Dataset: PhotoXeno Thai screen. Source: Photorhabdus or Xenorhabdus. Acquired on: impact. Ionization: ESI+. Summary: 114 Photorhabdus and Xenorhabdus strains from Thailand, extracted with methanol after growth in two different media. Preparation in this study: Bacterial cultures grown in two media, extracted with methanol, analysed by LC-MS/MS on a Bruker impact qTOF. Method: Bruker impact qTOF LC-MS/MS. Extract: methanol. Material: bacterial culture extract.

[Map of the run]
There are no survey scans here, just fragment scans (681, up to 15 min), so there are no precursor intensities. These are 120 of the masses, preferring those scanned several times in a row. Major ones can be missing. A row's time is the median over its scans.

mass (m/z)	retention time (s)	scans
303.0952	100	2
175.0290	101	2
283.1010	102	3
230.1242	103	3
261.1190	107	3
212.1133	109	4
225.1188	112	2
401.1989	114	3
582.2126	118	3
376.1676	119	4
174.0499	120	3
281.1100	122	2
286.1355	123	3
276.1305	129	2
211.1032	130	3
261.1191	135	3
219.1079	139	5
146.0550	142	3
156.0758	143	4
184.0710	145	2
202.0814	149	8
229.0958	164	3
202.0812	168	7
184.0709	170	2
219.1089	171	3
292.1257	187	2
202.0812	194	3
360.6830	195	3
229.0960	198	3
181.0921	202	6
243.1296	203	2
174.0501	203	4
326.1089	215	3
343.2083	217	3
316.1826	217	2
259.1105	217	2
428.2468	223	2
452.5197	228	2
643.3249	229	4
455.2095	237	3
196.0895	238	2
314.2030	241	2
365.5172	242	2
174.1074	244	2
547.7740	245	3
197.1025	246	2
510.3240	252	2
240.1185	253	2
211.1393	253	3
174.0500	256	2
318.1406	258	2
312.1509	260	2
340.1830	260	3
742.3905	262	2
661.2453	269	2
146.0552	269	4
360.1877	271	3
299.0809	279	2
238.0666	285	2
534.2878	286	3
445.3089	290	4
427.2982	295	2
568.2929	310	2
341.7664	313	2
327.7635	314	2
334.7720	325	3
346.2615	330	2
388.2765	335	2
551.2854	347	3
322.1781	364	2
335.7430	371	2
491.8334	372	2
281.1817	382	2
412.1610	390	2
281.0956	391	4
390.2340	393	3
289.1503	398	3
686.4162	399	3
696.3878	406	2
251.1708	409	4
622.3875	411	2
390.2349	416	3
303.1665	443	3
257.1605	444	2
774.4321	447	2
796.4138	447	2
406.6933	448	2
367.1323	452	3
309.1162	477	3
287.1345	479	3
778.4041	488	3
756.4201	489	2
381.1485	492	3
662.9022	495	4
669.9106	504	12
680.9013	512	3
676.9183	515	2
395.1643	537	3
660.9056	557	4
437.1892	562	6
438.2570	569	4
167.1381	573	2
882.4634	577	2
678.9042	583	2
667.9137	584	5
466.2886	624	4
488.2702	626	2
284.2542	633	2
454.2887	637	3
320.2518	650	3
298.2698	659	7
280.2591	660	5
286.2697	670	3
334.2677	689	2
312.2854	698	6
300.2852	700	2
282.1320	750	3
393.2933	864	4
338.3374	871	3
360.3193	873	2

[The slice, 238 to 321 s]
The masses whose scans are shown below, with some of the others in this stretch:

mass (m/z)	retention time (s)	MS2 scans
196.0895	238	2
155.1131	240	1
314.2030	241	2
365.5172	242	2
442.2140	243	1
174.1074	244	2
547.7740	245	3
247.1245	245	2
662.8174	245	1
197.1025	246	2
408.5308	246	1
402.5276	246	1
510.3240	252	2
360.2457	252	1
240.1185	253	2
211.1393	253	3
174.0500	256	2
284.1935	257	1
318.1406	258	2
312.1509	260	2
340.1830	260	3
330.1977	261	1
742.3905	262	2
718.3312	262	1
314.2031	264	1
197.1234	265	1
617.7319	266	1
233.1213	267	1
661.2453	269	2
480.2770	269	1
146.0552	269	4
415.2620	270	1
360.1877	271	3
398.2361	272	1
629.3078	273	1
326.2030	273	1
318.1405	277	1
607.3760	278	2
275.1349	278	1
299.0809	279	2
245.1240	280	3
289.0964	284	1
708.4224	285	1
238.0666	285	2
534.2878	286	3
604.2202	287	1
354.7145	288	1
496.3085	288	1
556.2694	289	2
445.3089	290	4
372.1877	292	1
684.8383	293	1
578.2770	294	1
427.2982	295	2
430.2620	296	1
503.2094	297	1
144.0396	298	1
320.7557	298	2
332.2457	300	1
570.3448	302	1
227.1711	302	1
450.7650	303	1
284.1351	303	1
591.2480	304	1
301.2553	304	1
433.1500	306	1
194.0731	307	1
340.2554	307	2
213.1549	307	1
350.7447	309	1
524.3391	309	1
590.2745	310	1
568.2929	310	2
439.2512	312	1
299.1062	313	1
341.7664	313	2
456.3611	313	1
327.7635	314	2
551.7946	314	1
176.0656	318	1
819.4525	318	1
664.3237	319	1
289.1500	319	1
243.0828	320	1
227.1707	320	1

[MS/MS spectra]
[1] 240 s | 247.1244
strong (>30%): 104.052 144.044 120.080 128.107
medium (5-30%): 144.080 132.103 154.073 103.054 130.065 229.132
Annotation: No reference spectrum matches. No formula scored well.

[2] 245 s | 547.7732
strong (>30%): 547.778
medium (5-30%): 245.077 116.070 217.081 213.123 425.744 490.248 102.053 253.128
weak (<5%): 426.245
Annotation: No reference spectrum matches. No formula scored well. Fragments with one fitting formula: 116.070 C5H10NO2+, 102.053 C4H8NO2+.

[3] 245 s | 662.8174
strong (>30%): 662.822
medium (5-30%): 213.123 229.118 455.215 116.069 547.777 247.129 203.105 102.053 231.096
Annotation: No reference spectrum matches. No formula scored well. Fragments with one fitting formula: 116.069 C5H10NO2+, 102.053 C4H8NO2+.

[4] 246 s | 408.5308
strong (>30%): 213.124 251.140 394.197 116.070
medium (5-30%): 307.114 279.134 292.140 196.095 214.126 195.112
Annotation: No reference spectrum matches. No formula scored well. Fragments with one fitting formula: 116.070 C5H10NO2+.

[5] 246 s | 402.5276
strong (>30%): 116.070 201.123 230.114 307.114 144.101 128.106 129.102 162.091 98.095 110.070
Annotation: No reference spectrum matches. No formula scored well. Fragments with one fitting formula: 116.070 C5H10NO2+, 98.095 C6H12N+.

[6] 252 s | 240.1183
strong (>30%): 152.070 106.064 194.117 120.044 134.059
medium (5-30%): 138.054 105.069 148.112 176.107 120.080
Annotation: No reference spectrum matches. No formula scored well.

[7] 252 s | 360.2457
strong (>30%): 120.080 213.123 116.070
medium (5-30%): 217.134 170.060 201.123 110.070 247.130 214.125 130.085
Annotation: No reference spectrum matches. Candidate ion formulas, none certain: C17H34N3O5+ 0.16. Fragments with one fitting formula: 116.070 C5H10NO2+.

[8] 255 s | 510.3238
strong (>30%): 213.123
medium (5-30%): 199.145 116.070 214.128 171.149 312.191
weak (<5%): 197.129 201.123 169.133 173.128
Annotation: [M+H]+ of C25H43N5O6; probably CC(C)C(N)C(=O)NC(C(=O)NC(C(=O)N1CCCC1C(=O)N1CCCC1C(=O)O)C(C)C)C(C)C or a near isomer. Confidence 0.77.
Assigned peaks:
- 116.070 C5H10NO2+
- 171.149 C9H19N2O+
- 213.123 C10H17N2O3+
- 312.191 C15H26N3O4+

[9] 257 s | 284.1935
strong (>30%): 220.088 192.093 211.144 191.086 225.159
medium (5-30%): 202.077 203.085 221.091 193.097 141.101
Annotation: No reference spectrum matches. No formula scored well.

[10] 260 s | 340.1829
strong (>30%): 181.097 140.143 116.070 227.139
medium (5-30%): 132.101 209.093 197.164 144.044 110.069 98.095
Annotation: Tentative composition C16H26N3O5+. A better scan would help confirm this. Confidence 0.69.
Assigned peaks:
- 98.095 C6H12N+
- 110.069 C5H8N3+
- 116.070 C5H10NO2+
- 132.101 C6H14NO2+
- 140.143 C9H18N+
- 144.044 C9H6NO+
- 181.097 C9H13N2O2+
- 197.164 C11H21N2O+
- 227.139 C11H19N2O3+

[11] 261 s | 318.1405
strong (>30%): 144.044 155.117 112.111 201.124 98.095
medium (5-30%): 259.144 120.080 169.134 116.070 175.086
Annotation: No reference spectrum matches. Candidate ion formulas, none certain: C16H20N3O4+ 0.08. Fragments with one fitting formula: 116.070 C5H10NO2+, 112.111 C7H14N+, 98.095 C6H12N+.

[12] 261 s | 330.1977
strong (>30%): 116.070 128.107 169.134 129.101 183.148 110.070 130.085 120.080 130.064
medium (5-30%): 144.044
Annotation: Tentative composition C15H28N3O5+. A better scan would help confirm this. Confidence 0.71.
Assigned peaks:
- 110.070 C5H8N3+
- 116.070 C5H10NO2+
- 120.080 C8H10N+
- 128.107 C7H14NO+
- 129.101 C6H13N2O+
- 130.064 C9H8N+
- 130.085 C6H12NO2+
- 144.044 C9H6NO+
- 169.134 C9H17N2O+
- 183.148 C10H19N2O+

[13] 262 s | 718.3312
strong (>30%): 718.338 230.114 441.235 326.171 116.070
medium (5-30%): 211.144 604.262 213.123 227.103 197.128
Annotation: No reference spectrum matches. No formula scored well. Fragments with one fitting formula: 116.070 C5H10NO2+.

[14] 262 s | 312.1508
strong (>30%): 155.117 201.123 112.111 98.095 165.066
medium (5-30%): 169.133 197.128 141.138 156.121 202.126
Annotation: Tentative composition C14H22N3O5+. A better scan would help confirm this. Confidence 0.68.
Assigned peaks:
- 98.095 C6H12N+
- 112.111 C7H14N+
- 141.138 C8H17N2+
- 155.117 C8H15N2O+
- 165.066 C8H9N2O2+
- 169.133 C9H17N2O+
- 197.128 C10H17N2O2+
- 201.123 C9H17N2O3+

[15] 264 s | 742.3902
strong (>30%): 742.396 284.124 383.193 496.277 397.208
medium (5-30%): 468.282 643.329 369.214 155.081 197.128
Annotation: Tentatively CCC(C)C(NC(=O)C(CCC(=O)O)NC(=O)CNC(=O)C1CCCN1C(=O)C(N)C(C)C)C(=O)NC(C(=O)NC(CCC(=O)O)C(=O)O)C(C)C or a related isomer (C33H55N7O12, [M+H]+). Confidence 0.53.
Assigned peaks:
- 155.081 C7H11N2O2+
- 197.128 C10H17N2O2+
- 643.329 C28H47N6O11+ (C5H9NO lost)
- 742.396 C33H56N7O12+ (precursor)

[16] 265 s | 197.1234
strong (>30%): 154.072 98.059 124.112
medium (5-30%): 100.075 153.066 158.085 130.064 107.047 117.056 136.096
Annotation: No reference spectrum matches. No formula scored well. Fragments with one fitting formula: 124.112 C8H14N+.

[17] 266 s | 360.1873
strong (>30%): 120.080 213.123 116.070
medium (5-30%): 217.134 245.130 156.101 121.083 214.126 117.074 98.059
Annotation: [M+H]+ of C19H25N3O4; probably Phe-Pro-Pro, NC(Cc1ccccc1)C(=O)N1CCCC1C(=O)N1CCCC1C(=O)O or a near isomer. Confidence 0.74. Class: Polypeptides.
Assigned peaks:
- 98.059 C5H8NO+
- 116.070 C5H10NO2+
- 120.080 C8H10N+
- 156.101 C8H14NO2+
- 213.123 C10H17N2O3+
- 217.134 C13H17N2O+

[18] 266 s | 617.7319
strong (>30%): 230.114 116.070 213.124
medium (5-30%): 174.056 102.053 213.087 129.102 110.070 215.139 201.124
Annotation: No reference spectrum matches. No formula scored well. Fragments with one fitting formula: 116.070 C5H10NO2+, 102.053 C4H8NO2+.

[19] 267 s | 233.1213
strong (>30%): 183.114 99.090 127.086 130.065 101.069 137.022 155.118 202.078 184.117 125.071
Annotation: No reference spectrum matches. No formula scored well. Neutral losses: CH5N to 202.078. Fragments with one fitting formula: 101.069 C4H9N2O+, 99.090 C5H11N2+.

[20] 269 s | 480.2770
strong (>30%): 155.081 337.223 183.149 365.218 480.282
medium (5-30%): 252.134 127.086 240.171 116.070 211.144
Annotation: Tentatively CCC(C)C(NC(=O)C1CCCN1C(=O)CNC(=O)C1CCCN1)C(=O)N1CCCC1C(=O)O or a related isomer (C23H37N5O6, [M+H]+). Confidence 0.52. Class: Polypeptides.
Chance of each structure for C23H37N5O6 [M+H]+:
- 0.35 CCC(C)C(NC(=O)C1CCCN1C(=O)CNC(=O)C1CCCN1)C(=O)N1CCCC1C(=O)O
- 0.04 CC(C)CC(NC(=O)C1CCCN1C(=O)CNC(=O)C1CCCN1)C(=O)N1CCCC1C(=O)O (in silico)
- 0.61 other
Assigned peaks:
- 116.070 C5H10NO2+
- 127.086 C6H11N2O+
- 155.081 C7H11N2O2+
- 183.149 C10H19N2O+
- 211.144 C11H19N2O2+
- 365.218 C18H29N4O4+
- 480.282 C23H38N5O6+ (precursor)

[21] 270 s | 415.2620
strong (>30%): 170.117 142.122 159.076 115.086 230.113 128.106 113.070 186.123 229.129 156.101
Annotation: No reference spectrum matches. No formula scored well. Fragments with one fitting formula: 115.086 C5H11N2O+.

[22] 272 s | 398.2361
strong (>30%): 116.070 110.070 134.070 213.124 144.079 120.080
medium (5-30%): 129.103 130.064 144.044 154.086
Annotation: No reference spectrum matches. No formula scored well. Fragments with one fitting formula: 116.070 C5H10NO2+.

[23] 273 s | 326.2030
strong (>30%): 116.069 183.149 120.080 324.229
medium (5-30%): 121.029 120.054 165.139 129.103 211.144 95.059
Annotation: Ion C16H28N3O4+, likely [M+H]+ of C16H27N3O4; structure open. A better scan would help confirm this. Confidence 0.73.
Assigned peaks:
- 95.059 C5H7N2+
- 116.069 C5H10NO2+
- 120.054 C6H6N3+
- 120.080 C8H10N+
- 121.029 C7H5O2+
- 129.103 C6H13N2O+
- 165.139 C10H17N2+
- 183.149 C10H19N2O+
- 211.144 C11H19N2O2+

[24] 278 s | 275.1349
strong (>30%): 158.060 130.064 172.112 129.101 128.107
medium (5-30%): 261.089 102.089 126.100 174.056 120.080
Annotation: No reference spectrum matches. Candidate ion formulas, none certain: C15H19N2O3+ 0.10.

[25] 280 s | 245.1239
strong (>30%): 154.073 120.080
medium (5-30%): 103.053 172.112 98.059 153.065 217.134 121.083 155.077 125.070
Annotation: [M+H]+ of C14H16N2O2; probably cyclo(L-Phe-D-Pro), O=C1NC(Cc2ccccc2)C(=O)N2CCCC12 or a near isomer. Confidence 0.84.
Assigned peaks:
- 98.059 C5H8NO+
- 103.053 C8H7+
- 120.080 C8H10N+
- 125.070 C6H9N2O+
- 153.065 C7H9N2O2+ (C7H8 lost)
- 172.112 C12H14N+ (C2H3NO2 lost)
- 217.134 C13H17N2O+ (CO lost)

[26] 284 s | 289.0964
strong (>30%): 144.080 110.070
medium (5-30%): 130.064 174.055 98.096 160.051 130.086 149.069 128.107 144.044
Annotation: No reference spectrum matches. No formula scored well. Fragments with one fitting formula: 98.096 C6H12N+.

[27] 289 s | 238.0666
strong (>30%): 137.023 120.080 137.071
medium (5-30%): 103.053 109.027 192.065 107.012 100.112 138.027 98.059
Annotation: Ion C11H12NO5+, likely [M+H]+ of C11H11NO5; structure open. A better scan would help confirm this. Confidence 0.86.
Chance of each structure for C11H11NO5 [M+H]+:
- 0.15 CC1OC(c2cccc(O)c2O)=NC1C(=O)O
- 0.85 other
Assigned peaks:
- 98.059 C5H8NO+
- 103.053 C8H7+
- 109.027 C6H5O2+
- 120.080 C8H10N+
- 137.023 C7H5O3+
- 192.065 C10H10NO3+ (CH2O2 lost)

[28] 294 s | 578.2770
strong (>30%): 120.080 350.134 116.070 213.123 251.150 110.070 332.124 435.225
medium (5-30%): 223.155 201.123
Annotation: Ion C27H40N5O9+, likely [M+H]+ of C27H39N5O9; structure open. Confidence 0.98. Class: Polypeptides.
Assigned peaks:
- 110.070 C5H8N3+
- 116.070 C5H10NO2+
- 120.080 C8H10N+
- 201.123 C9H17N2O3+
- 213.123 C10H17N2O3+
- 332.124 C16H18N3O5+
- 350.134 C16H20N3O6+

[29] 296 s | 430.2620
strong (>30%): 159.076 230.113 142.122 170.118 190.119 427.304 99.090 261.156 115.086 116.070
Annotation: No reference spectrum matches. No formula scored well. Fragments with one fitting formula: 116.070 C5H10NO2+, 115.086 C5H11N2O+, 99.090 C5H11N2+.

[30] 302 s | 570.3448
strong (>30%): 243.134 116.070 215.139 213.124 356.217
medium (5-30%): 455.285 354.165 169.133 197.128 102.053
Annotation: Ion C27H48N5O8+, likely [M+H]+ of C27H47N5O8; structure open. Confidence 0.95.
Assigned peaks:
- 116.070 C5H10NO2+
- 169.133 C9H17N2O+
- 197.128 C10H17N2O2+
- 215.139 C10H19N2O3+
- 354.165 C16H24N3O6+
- 356.217 C17H30N3O5+
- 455.285 C22H39N4O6+

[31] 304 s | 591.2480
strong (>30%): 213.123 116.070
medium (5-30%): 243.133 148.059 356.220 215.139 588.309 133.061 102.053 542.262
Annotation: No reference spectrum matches. No formula scored well. Fragments with one fitting formula: 116.070 C5H10NO2+, 102.053 C4H8NO2+.

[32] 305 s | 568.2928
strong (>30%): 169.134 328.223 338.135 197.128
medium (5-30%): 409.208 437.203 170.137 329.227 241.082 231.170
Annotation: Ion C26H42N5O9+, likely [M+H]+ of C26H41N5O9; structure open. Confidence 0.97. Class: Polypeptides.
Chance of each structure for C26H41N5O9 [M+H]+:
- 0.08 CC(C)CC(NC(=O)C(NC(=O)C1CCCN1C(=O)C(CCC(=O)O)NC(=O)C1CCC(=O)N1)C(C)C)C(=O)O (in silico)
- 0.03 CCC(C)C(NC(=O)C(NC(=O)C1CCCN1C(=O)C(CCC(=O)O)NC(=O)C1CCC(=O)N1)C(C)C)C(=O)O (in silico)
- 0.89 other
Assigned peaks:
- 169.134 C9H17N2O+
- 197.128 C10H17N2O2+
- 231.170 C11H23N2O3+
- 338.135 C15H20N3O6+

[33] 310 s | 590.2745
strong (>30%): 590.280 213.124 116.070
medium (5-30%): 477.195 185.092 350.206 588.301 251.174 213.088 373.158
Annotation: Comes out with scan 32, and together they fit one molecule, C26H41N5O9, as [M+H]+ there and [M+Na]+ here. That would make the ion C26H41N5NaO9+.
Assigned peaks:
- 116.070 C5H10NO2+
- 590.280 C26H41N5NaO9+ (precursor)

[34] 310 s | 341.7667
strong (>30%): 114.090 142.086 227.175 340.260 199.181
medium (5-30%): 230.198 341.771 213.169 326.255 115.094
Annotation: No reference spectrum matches. No formula scored well.

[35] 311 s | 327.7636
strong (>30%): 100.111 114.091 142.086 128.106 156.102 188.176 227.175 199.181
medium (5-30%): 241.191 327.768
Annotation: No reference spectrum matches. No formula scored well. Fragments with one fitting formula: 100.111 C6H14N+.

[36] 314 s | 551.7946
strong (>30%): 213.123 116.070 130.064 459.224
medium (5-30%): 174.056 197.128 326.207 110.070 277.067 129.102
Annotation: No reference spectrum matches. No formula scored well. Fragments with one fitting formula: 116.070 C5H10NO2+.

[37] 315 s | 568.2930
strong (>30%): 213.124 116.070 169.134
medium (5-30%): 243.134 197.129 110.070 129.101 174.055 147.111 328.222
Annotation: Tentative composition C26H42N5O9+. A better scan would help confirm this. Confidence 0.74.
Assigned peaks:
- 110.070 C5H8N3+
- 116.070 C5H10NO2+
- 129.101 C6H13N2O+
- 147.111 C6H15N2O2+
- 169.134 C9H17N2O+
- 174.055 C10H8NO2+
- 197.129 C10H17N2O2+

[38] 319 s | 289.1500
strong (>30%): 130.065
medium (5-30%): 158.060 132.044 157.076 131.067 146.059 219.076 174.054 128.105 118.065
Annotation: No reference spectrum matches. Candidate ion formulas, none certain: C16H21N2O3+ 0.08.

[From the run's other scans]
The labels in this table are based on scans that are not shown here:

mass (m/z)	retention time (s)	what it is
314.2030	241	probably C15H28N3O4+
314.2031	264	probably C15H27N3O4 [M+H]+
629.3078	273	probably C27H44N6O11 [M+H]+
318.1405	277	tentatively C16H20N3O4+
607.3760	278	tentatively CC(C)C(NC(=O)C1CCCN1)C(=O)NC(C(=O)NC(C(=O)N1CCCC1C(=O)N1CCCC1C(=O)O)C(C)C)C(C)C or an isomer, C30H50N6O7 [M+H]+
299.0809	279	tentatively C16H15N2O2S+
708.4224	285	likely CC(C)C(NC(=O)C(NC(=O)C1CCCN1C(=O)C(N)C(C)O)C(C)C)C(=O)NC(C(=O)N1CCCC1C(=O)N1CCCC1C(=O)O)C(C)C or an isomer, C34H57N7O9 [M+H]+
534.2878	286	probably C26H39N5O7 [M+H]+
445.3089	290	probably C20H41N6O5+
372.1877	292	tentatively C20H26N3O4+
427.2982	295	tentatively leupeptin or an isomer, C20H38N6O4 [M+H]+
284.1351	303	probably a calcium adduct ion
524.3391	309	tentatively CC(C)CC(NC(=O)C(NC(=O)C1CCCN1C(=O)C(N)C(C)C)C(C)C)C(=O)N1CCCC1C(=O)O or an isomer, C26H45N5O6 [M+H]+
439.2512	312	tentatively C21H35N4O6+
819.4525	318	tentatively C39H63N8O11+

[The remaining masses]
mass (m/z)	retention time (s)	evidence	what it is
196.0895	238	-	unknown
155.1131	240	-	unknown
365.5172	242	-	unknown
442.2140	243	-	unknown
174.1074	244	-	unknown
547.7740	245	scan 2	unknown
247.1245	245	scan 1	unknown
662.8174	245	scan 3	unknown
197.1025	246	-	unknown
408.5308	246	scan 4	unknown
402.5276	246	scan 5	unknown
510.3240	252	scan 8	likely CC(C)C(N)C(=O)NC(C(=O)NC(C(=O)N1CCCC1C(=O)N1CCCC1C(=O)O)C(C)C)C(C)C or an isomer, C25H43N5O6 [M+H]+
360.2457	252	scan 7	unknown
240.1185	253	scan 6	unknown
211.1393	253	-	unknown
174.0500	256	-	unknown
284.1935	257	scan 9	unknown
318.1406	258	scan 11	unknown
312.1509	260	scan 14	tentatively C14H22N3O5+
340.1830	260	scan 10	tentatively C16H26N3O5+
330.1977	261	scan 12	tentatively C15H28N3O5+
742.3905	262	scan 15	tentatively CCC(C)C(NC(=O)C(CCC(=O)O)NC(=O)CNC(=O)C1CCCN1C(=O)C(N)C(C)C)C(=O)NC(C(=O)NC(CCC(=O)O)C(=O)O)C(C)C or an isomer, C33H55N7O12 [M+H]+
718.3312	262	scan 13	unknown
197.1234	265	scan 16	unknown
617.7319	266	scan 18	unknown
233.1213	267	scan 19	unknown
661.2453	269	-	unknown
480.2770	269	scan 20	tentatively CCC(C)C(NC(=O)C1CCCN1C(=O)CNC(=O)C1CCCN1)C(=O)N1CCCC1C(=O)O or an isomer, C23H37N5O6 [M+H]+
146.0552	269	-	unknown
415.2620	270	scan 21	unknown
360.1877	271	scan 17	likely Phe-Pro-Pro or an isomer, C19H25N3O4 [M+H]+
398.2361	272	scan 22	unknown
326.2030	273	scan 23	probably C16H27N3O4 [M+H]+
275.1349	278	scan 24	unknown
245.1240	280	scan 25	likely cyclo(L-Phe-D-Pro) or an isomer, C14H16N2O2 [M+H]+
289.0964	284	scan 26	unknown
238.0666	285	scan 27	probably C11H11NO5 [M+H]+
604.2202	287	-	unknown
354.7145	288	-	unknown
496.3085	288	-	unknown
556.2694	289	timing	probably [M+Na]+ of the molecule that gives 534.2878 (C26H39N5O7)
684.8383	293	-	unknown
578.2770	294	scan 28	probably C27H39N5O9 [M+H]+
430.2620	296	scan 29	unknown
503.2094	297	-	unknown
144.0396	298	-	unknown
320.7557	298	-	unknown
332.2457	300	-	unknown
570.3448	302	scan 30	probably C27H47N5O8 [M+H]+
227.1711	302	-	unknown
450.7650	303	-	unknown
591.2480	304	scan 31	unknown
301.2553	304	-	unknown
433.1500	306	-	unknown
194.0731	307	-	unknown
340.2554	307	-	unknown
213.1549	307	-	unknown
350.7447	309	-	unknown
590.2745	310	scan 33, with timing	probably [M+Na]+ of the molecule that gives 568.2929 (C26H41N5O9)
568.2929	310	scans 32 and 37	probably C26H41N5O9 [M+H]+
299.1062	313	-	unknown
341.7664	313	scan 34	unknown
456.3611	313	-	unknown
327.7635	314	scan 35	unknown
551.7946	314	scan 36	unknown
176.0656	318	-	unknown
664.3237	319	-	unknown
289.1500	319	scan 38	unknown
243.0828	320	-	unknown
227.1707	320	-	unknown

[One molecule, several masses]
- At 286 s, 2 masses probably come from one molecule, C26H39N5O7: 534.2878 [M+H]+ and 556.2694 [M+Na]+.
- At 310 s, 2 masses probably come from one molecule, C26H41N5O9: 568.2929 [M+H]+ and 590.2745 [M+Na]+.